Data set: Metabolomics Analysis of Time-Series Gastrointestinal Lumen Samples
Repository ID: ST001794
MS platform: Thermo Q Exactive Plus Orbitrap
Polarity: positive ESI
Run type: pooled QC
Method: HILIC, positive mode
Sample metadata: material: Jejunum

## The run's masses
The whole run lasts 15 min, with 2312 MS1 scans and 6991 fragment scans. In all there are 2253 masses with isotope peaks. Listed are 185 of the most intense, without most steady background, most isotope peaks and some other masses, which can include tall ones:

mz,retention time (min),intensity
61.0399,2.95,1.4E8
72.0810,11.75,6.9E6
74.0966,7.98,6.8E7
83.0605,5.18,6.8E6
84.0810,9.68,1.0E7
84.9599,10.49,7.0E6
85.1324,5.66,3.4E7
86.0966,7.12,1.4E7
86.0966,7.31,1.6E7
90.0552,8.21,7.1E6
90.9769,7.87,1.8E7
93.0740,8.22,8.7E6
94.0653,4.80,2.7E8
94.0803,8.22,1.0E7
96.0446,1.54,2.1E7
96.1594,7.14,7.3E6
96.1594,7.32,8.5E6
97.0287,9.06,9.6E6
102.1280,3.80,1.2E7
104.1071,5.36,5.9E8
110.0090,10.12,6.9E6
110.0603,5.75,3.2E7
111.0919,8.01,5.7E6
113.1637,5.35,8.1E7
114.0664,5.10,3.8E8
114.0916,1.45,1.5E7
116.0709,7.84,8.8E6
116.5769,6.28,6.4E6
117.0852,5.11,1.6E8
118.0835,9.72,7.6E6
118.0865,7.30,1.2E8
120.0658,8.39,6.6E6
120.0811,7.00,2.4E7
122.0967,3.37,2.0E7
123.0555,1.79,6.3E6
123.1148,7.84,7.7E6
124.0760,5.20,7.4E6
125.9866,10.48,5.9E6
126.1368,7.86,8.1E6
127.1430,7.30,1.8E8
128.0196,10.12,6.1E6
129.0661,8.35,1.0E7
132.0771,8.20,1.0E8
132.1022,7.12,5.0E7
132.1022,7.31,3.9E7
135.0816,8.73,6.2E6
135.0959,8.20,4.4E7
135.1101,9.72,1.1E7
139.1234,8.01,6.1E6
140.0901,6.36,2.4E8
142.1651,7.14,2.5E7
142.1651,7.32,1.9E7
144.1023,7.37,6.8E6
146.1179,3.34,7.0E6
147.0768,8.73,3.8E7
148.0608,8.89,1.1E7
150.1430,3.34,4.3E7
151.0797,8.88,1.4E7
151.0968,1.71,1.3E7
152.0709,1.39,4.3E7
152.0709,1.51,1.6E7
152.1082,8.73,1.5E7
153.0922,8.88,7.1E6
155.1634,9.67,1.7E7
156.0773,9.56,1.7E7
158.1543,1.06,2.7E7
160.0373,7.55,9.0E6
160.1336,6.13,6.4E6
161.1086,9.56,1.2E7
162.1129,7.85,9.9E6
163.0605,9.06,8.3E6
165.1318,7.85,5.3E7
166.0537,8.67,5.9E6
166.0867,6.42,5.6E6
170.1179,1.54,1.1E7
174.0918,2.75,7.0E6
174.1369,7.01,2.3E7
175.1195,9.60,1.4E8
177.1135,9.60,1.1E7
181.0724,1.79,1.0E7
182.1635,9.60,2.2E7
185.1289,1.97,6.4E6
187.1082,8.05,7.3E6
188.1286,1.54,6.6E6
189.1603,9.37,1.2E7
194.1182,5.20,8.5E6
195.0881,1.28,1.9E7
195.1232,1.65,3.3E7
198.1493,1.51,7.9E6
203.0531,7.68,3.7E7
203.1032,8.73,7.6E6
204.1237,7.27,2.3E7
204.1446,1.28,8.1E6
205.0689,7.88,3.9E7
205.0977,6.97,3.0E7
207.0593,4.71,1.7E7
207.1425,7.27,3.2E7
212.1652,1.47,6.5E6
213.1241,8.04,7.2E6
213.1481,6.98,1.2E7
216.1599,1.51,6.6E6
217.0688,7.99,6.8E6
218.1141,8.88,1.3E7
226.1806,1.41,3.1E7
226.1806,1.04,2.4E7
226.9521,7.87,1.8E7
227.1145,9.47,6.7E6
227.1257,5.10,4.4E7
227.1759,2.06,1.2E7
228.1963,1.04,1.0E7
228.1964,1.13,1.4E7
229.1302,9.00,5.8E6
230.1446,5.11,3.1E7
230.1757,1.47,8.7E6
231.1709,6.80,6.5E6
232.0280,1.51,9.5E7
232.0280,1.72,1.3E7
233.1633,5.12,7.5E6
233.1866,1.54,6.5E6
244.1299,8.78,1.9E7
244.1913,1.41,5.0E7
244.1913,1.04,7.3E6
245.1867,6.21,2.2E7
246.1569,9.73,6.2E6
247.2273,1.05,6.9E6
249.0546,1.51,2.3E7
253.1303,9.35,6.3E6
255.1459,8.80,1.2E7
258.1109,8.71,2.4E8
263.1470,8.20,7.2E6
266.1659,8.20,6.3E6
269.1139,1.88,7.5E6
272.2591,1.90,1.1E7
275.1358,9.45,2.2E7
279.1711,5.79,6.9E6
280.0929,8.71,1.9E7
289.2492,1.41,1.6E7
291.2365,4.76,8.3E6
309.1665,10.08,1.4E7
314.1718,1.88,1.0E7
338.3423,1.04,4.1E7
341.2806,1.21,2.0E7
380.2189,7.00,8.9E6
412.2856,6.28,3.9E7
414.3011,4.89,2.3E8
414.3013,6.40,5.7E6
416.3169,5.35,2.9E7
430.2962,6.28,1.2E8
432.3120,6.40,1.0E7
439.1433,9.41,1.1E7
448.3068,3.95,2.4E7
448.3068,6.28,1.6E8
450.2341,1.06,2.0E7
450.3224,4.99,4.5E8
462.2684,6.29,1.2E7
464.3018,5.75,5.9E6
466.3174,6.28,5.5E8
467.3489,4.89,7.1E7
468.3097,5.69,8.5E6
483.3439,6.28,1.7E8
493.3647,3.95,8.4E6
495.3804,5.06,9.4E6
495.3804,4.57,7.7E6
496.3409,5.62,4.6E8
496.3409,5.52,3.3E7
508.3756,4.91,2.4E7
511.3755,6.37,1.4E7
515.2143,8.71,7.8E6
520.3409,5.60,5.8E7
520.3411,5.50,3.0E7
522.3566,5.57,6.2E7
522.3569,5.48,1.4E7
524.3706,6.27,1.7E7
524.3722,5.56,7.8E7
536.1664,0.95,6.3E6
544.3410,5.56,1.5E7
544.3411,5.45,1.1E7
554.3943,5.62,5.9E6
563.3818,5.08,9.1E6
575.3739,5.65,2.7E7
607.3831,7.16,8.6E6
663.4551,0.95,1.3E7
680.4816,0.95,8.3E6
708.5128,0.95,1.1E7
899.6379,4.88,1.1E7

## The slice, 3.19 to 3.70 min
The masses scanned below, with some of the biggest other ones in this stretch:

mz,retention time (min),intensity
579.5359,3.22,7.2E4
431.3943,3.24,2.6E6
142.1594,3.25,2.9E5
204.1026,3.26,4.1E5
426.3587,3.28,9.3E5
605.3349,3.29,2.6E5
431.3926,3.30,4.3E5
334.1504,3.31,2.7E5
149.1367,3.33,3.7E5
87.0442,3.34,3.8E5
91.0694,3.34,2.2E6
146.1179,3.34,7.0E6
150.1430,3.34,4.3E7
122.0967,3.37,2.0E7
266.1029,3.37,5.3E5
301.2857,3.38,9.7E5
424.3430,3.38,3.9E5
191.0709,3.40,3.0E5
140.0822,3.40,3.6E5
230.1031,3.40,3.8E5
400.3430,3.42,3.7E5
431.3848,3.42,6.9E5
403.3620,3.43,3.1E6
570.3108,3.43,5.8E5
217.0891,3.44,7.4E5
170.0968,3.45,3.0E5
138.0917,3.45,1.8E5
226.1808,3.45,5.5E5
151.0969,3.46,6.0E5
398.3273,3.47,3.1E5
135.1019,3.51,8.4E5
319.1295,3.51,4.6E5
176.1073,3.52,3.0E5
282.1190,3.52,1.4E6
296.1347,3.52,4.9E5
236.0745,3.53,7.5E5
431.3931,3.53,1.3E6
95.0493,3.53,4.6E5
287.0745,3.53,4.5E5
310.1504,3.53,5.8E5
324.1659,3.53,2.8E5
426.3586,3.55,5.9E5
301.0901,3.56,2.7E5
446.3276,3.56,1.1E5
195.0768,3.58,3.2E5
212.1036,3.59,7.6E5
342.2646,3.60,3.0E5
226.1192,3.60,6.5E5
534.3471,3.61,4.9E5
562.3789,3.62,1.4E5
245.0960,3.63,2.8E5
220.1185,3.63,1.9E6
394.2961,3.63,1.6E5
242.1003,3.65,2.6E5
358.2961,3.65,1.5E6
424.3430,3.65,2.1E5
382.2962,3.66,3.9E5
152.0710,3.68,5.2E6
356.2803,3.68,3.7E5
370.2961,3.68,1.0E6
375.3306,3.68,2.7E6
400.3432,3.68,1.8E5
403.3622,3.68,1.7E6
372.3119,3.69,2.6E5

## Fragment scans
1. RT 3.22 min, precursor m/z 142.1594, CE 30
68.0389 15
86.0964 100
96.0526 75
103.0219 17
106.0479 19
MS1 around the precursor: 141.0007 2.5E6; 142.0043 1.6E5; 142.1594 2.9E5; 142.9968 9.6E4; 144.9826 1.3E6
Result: Losses from the precursor: C4H8 to 86.0964. Composition C9H20N+; not identified further. Some main peaks are unassigned, so the spectrum may be mixed.

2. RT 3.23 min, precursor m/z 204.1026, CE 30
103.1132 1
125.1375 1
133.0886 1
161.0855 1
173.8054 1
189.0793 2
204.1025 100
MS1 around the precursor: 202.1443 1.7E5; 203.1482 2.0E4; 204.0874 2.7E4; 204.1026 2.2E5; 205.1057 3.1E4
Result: Likely formula C12H13NO2 ([M+H]+, ion C12H14NO2+).

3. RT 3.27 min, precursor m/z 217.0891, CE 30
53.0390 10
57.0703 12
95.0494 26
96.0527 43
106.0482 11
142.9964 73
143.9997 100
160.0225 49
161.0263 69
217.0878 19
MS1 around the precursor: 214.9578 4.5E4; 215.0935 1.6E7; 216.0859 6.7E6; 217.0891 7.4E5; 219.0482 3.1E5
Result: Probably not a sample metabolite as such: magnesium adduct ion, MgC4H16N3O4Na+. Estimated probability 0.55.

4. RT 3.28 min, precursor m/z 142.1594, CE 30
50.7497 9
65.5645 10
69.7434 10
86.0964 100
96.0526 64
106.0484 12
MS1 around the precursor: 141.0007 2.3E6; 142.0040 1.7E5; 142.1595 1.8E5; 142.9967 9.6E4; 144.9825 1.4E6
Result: Losses from the precursor: C4H8 to 86.0964. Composition C9H20N+; not identified further. Estimated probability 1.00. The spectrum may be mixed.

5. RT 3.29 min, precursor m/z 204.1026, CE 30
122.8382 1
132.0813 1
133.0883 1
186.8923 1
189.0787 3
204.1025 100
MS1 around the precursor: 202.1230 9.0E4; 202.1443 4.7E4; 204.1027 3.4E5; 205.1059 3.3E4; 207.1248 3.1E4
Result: Likely formula C12H13NO2 ([M+H]+, ion C12H14NO2+). Estimated probability 0.74.
Candidates for C12H13NO2 [M+H]+, with the chance of each: 7-(Dimethylamino)-4-methylcoumarin, Cc1cc(=O)oc2cc(N(C)C)ccc12: 0.27; 8-methoxy-5,6-dimethyl-2H-isoquinolin-1-one, COc1cc(C)c(C)c2cc[nH]c(=O)c12: 0.04; none of these: 0.69

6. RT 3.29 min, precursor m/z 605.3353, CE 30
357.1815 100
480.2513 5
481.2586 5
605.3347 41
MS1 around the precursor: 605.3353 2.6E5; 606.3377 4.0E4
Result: Likely formula C34H44N4O6 ([M+H]+, ion C34H45N4O6+). Estimated probability 0.79. Likely class: Tetrapyrroles and derivatives.

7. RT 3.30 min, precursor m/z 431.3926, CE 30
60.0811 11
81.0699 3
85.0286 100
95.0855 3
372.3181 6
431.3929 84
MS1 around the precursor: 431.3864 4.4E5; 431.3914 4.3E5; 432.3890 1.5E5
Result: Small ions: 85.0286 C4H5O2+, 60.0811 C3H10N+. Often a marker: 85.0286 (the acylcarnitine marker); isomers are possible. No formula scored well. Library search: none. The spectrum may be mixed.

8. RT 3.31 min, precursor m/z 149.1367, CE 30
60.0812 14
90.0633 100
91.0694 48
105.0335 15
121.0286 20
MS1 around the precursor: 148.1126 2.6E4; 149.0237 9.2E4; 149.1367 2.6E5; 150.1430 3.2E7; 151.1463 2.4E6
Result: Losses from the precursor: C3H9N to 90.0633. No formula scored well. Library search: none.

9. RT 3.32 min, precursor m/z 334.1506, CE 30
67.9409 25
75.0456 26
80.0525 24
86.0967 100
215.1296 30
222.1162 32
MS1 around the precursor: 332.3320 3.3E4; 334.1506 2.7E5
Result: Tentative composition C14H24NO8+. This scan alone may not settle the call.

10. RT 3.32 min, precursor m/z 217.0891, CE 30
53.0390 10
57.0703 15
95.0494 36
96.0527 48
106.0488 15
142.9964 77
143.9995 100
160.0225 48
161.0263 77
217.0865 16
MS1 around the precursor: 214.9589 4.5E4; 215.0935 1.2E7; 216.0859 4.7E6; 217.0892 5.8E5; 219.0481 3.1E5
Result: Probably not a sample metabolite as such: magnesium adduct ion, MgC4H16N3O4Na+. Estimated probability 0.55.

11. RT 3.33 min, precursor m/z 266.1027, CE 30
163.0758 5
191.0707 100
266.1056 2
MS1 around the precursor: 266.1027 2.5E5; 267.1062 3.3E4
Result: Losses from the precursor: C2H5NO2 to 191.0707. Tentative composition C13H16NO5+. Estimated probability 0.76.

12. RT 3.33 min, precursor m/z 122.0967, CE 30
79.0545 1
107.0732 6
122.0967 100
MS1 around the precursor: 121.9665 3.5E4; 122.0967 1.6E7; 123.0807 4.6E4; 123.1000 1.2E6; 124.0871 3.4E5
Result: Likely formula C8H11N ([M+H]+, ion C8H12N+). This scan alone may not settle the call. Estimated probability 0.80.
Candidates for C8H11N [M+H]+, with the chance of each: 2,4-Dimethylaniline, Cc1ccc(N)c(C)c1: 0.32; 2,4,6-Trimethylpyridine, Cc1cc(C)nc(C)c1: 0.12; N,N-Dimethylaniline, CN(C)c1ccccc1: 0.07; none of these: 0.49

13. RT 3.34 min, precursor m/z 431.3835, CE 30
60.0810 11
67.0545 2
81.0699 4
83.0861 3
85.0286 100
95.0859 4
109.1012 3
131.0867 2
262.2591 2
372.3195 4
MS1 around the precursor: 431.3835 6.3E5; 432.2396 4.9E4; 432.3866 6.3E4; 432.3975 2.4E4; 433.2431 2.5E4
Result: Small ions: 85.0286 C4H5O2+, 60.0810 C3H10N+. Often a marker: 85.0286 (the acylcarnitine marker); isomers are possible. No formula scored well. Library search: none.

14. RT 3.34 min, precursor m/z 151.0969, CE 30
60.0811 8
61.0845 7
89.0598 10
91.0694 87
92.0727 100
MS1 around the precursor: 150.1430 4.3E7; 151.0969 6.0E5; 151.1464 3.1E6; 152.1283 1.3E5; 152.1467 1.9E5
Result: Composition C6H15O4+; not identified further. Some main peaks are unassigned, so the spectrum may be mixed. The spectrum may be mixed.

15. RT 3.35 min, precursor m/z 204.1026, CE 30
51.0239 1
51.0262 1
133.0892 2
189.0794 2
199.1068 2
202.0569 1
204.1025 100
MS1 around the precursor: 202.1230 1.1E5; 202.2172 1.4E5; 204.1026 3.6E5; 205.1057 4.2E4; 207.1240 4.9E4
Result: Composition C12H14NO2+; not identified further. This scan alone may not settle the call. Estimated probability 0.97.
Candidates for C12H13NO2 [M+H]+, with the chance of each: 7-(Dimethylamino)-4-methylcoumarin, Cc1cc(=O)oc2cc(N(C)C)ccc12: 0.37; 6-methoxy-3,8-dimethyl-3H-quinolin-4-one, COc1cc(C)c2c(c1)C(=O)C(C)C=N2: 0.05; none of these: 0.58

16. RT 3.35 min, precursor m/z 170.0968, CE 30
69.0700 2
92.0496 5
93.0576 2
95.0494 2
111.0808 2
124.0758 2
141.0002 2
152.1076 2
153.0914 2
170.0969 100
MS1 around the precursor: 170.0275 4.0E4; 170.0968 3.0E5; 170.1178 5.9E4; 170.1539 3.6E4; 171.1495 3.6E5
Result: Losses from the precursor: C6H6 to 92.0496. Composition C12H12N+; not identified further.

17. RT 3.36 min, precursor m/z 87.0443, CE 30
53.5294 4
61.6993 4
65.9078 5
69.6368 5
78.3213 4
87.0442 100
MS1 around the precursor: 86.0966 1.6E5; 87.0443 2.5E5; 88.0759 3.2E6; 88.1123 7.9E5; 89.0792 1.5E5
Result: Composition C4H7O2+; not identified further. Possibly formed in the source.

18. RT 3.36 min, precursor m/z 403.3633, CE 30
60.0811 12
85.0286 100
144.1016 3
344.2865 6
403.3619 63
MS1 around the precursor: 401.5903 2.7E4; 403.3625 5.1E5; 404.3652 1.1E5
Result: Small ions: 85.0286 C4H5O2+, 60.0811 C3H10N+. Often a marker: 85.0286 (the acylcarnitine marker); isomers are possible. No formula scored well. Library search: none.

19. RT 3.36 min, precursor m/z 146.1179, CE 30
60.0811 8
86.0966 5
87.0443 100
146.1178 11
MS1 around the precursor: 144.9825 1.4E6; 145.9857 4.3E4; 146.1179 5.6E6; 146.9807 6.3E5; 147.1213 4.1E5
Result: Losses from the precursor: C3H9N to 87.0443. Peaks explained: 87.0443 C4H7O2+, 86.0966 C5H12N+, 60.0811 C3H10N+. [M]+ of C7H16NO2; best candidate, uncertain: Deoxycarnitine, C[N+](C)(C)CCCC(=O)O. Estimated probability 0.66.
Candidates for C7H16NO2 [M]+, with the chance of each: Deoxycarnitine, C[N+](C)(C)CCCC(=O)O: 0.66; Acetylcholine, CC(=O)OCC[N+](C)(C)C: 0.16; none of these: 0.18

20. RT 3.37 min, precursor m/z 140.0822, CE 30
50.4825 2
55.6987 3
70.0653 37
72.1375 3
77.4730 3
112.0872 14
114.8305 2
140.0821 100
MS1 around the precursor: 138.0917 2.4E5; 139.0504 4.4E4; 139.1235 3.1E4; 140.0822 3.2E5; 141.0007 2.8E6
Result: Losses from the precursor: CO to 112.0872. Fragment formulas: 112.0872 C5H10N3+, 70.0653 C4H8N+. Likely formula C6H9N3O ([M+H]+, ion C6H10N3O+). Estimated probability 0.97.

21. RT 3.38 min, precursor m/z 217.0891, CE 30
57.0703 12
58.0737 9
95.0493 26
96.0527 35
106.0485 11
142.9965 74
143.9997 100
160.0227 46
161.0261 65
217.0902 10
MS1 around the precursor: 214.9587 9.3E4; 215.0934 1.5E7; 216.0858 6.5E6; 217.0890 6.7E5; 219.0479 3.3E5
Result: Probably not a sample metabolite as such: magnesium adduct ion, MgC4H16N3O4Na+. Estimated probability 0.55.

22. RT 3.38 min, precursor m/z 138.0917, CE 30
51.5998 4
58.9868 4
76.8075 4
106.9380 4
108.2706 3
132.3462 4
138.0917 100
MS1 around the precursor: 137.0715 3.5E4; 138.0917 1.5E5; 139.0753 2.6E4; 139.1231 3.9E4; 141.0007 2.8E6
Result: Composition C8H12NO+; not identified further. This scan alone may not settle the call.

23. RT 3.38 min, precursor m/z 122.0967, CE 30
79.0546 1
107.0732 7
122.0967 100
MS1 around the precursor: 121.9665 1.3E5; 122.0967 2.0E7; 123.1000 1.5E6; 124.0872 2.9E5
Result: Likely formula C8H11N ([M+H]+, ion C8H12N+). This scan alone may not settle the call. Estimated probability 0.80.
Candidates for C8H11N [M+H]+, with the chance of each: 2,4-Dimethylaniline, Cc1ccc(N)c(C)c1: 0.31; 2,4,6-Trimethylpyridine, Cc1cc(C)nc(C)c1: 0.12; N,N-Dimethylaniline, CN(C)c1ccccc1: 0.07; none of these: 0.50

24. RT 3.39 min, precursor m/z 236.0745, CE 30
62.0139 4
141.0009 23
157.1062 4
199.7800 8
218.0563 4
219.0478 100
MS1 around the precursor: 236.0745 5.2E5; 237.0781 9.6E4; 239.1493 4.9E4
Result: Losses from the precursor: NH3 to 219.0478. Tentative composition C12H14NO2S+. Estimated probability 0.67.

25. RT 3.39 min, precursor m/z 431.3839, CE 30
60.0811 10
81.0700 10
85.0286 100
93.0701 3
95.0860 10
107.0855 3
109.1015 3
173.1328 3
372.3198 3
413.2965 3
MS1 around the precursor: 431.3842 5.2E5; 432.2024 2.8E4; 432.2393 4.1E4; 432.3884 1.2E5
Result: Small ions: 95.0860 C7H11+, 85.0286 C4H5O2+, 81.0700 C6H9+, 60.0811 C3H10N+. Often a marker: 85.0286 (the acylcarnitine marker); isomers are possible. No formula scored well. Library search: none.

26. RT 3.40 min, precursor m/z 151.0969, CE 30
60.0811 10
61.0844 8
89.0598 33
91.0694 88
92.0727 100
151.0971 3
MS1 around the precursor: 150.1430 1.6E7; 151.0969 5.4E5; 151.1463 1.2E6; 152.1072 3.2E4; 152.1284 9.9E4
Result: Composition C6H15O4+; not identified further. Some main peaks are unassigned, so the spectrum may be mixed. The spectrum may be mixed.

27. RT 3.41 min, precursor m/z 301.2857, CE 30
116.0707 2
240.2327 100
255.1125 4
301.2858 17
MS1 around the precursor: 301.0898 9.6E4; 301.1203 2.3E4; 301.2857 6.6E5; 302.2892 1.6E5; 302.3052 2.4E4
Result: Likely lauramidopropyl dimethylamine oxide, CCCCCCCCCCCC(=O)NCCC[N+](C)(C)[O-] or a close isomer (C17H36N2O2, [M+H]+). Estimated probability 0.74. Likely class: Fatty Acyls.

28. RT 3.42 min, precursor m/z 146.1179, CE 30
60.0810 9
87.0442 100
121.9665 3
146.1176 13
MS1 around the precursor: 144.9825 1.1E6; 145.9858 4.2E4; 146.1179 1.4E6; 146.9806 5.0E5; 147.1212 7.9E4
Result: Losses from the precursor: C3H9N to 87.0442. Likely Acetylcholine, CC(=O)OCC[N+](C)(C)C (C7H16NO2, [M]+). Estimated probability 0.81. Likely class: Organonitrogen compounds.
Candidates for C7H16NO2 [M]+, with the chance of each: Acetylcholine, CC(=O)OCC[N+](C)(C)C: 0.81; none of these: 0.19

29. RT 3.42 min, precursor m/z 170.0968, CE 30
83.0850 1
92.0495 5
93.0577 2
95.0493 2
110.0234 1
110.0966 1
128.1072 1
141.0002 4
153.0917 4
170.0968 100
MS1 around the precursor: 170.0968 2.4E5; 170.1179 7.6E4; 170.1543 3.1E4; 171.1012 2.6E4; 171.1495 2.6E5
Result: Losses from the precursor: C6H6 to 92.0495. Composition C12H12N+; not identified further.

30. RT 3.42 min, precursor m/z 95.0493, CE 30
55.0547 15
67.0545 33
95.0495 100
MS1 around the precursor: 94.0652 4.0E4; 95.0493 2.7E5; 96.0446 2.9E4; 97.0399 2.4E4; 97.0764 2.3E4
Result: Losses from the precursor: CO to 67.0545. Composition C6H7O+; not identified further. This scan alone may not settle the call. Estimated probability 0.95.

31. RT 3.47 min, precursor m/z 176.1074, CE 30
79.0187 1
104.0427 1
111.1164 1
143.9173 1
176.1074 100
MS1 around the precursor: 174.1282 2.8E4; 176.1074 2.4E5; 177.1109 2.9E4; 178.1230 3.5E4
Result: Tentative composition C11H14NO+.

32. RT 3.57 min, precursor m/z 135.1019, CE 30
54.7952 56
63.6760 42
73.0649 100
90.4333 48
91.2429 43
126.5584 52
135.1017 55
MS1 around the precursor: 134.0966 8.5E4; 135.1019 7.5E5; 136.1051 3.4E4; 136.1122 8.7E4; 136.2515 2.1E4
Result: Composition C6H15O3+; not identified further. This scan alone may not settle the call.

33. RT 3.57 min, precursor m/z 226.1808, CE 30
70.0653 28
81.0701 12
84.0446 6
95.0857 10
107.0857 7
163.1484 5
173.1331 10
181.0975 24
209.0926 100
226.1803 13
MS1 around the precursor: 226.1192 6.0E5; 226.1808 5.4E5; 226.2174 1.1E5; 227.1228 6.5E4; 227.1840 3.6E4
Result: Composition C13H24NO2+; not identified further. This scan alone may not settle the call. Some main peaks are unassigned, so the spectrum may be mixed. The spectrum may be mixed.

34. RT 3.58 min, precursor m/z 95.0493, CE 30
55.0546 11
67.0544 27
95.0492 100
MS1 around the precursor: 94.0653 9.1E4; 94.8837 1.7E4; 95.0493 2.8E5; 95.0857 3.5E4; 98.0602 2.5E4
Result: Losses from the precursor: CO to 67.0544. Composition C6H7O+; not identified further. This scan alone may not settle the call. Estimated probability 0.97.

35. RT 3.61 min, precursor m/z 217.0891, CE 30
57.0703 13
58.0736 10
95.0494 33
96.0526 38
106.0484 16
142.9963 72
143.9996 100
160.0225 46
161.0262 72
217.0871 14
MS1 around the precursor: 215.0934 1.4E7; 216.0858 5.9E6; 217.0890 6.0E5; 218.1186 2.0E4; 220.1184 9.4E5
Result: Probably not a sample metabolite as such: magnesium adduct ion, MgC4H16N3O4Na+. Estimated probability 0.55.

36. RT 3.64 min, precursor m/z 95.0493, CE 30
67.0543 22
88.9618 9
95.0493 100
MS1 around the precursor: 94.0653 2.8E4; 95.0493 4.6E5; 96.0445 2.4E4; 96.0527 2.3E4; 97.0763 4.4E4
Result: Losses from the precursor: CO to 67.0543. Composition C6H7O+; not identified further. This scan alone may not settle the call. Estimated probability 0.97.

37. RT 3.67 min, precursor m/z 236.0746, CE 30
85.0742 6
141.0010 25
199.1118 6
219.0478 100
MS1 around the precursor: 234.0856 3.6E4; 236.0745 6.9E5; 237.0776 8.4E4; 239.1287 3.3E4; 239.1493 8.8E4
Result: Losses from the precursor: NH3 to 219.0478. Tentative composition C12H14NO2S+. Estimated probability 0.73.

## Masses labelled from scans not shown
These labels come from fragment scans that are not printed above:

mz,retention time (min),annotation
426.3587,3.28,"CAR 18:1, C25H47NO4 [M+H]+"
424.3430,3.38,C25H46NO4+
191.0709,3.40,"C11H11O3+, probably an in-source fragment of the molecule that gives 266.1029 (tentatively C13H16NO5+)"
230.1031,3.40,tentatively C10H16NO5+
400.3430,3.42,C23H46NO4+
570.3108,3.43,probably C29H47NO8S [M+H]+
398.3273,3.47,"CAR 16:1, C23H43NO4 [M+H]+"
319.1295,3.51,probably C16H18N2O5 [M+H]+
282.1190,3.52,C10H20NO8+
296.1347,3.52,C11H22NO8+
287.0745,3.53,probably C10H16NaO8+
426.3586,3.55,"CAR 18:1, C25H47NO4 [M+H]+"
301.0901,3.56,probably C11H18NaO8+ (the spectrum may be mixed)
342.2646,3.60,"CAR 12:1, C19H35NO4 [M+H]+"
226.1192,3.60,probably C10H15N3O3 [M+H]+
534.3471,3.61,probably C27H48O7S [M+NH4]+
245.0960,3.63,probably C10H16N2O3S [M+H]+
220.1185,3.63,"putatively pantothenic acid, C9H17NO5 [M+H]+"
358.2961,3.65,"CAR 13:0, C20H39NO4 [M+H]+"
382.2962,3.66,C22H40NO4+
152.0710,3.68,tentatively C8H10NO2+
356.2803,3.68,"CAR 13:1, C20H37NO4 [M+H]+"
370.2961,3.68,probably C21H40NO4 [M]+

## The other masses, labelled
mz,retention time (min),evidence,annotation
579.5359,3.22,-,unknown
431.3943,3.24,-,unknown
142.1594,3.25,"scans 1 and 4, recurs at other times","probably C9H20N+ (the spectrum may be mixed) (perhaps background, or a peak's tail)"
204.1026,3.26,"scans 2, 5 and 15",probably C12H13NO2 [M+H]+
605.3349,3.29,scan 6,probably C34H44N4O6 [M+H]+
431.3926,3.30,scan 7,unknown
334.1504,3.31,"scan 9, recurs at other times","tentatively C14H24NO8+ (perhaps background, or a peak's tail)"
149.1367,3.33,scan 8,unknown
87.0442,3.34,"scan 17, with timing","C4H7O2+, probably an in-source fragment of the molecule that gives 146.1179 (likely Acetylcholine)"
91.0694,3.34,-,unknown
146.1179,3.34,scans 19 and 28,"likely Acetylcholine, C7H16NO2 [M]+"
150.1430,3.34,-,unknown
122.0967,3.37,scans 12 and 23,probably C8H11N [M+H]+
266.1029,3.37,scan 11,tentatively C13H16NO5+
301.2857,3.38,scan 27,"likely lauramidopropyl dimethylamine oxide or an isomer, C17H36N2O2 [M+H]+, usually a lab contaminant"
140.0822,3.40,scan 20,probably C6H9N3O [M+H]+
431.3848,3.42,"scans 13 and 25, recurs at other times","unknown (perhaps background, or a peak's tail)"
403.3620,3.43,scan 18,unknown
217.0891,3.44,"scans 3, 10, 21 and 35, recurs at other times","probably a magnesium adduct ion (perhaps background, or a peak's tail)"
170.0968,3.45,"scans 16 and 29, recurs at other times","probably C12H12N+ (perhaps background, or a peak's tail)"
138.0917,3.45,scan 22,probably C8H12NO+
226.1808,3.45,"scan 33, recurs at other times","probably C13H24NO2+ (the spectrum may be mixed) (perhaps background, or a peak's tail)"
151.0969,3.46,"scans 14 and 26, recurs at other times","probably C6H15O4+ (the spectrum may be mixed) (perhaps background, or a peak's tail)"
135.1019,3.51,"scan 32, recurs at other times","probably C6H15O3+ (perhaps background, or a peak's tail)"
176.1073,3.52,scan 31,tentatively C11H14NO+
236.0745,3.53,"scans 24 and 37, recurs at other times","tentatively C12H14NO2S+ (perhaps background, or a peak's tail)"
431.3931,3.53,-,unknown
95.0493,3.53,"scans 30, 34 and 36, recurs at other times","probably C6H7O+ (perhaps background, or a peak's tail)"
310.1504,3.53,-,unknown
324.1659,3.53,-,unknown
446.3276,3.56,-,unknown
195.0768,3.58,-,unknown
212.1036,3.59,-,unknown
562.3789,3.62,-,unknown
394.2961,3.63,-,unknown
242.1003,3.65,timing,probably [M+Na]+ of the molecule that gives 220.1185 (putatively pantothenic acid)
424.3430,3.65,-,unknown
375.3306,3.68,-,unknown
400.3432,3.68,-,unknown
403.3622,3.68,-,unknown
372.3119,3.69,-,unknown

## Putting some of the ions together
- At 3.34 min, 2 masses probably come from one molecule, likely Acetylcholine (C7H16NO2): 146.1179 [M]+ and 87.0442 fragment.
- At 3.63 min, 2 masses probably come from one molecule, putatively pantothenic acid (C9H17NO5): 220.1185 [M+H]+ and 242.1003 [M+Na]+.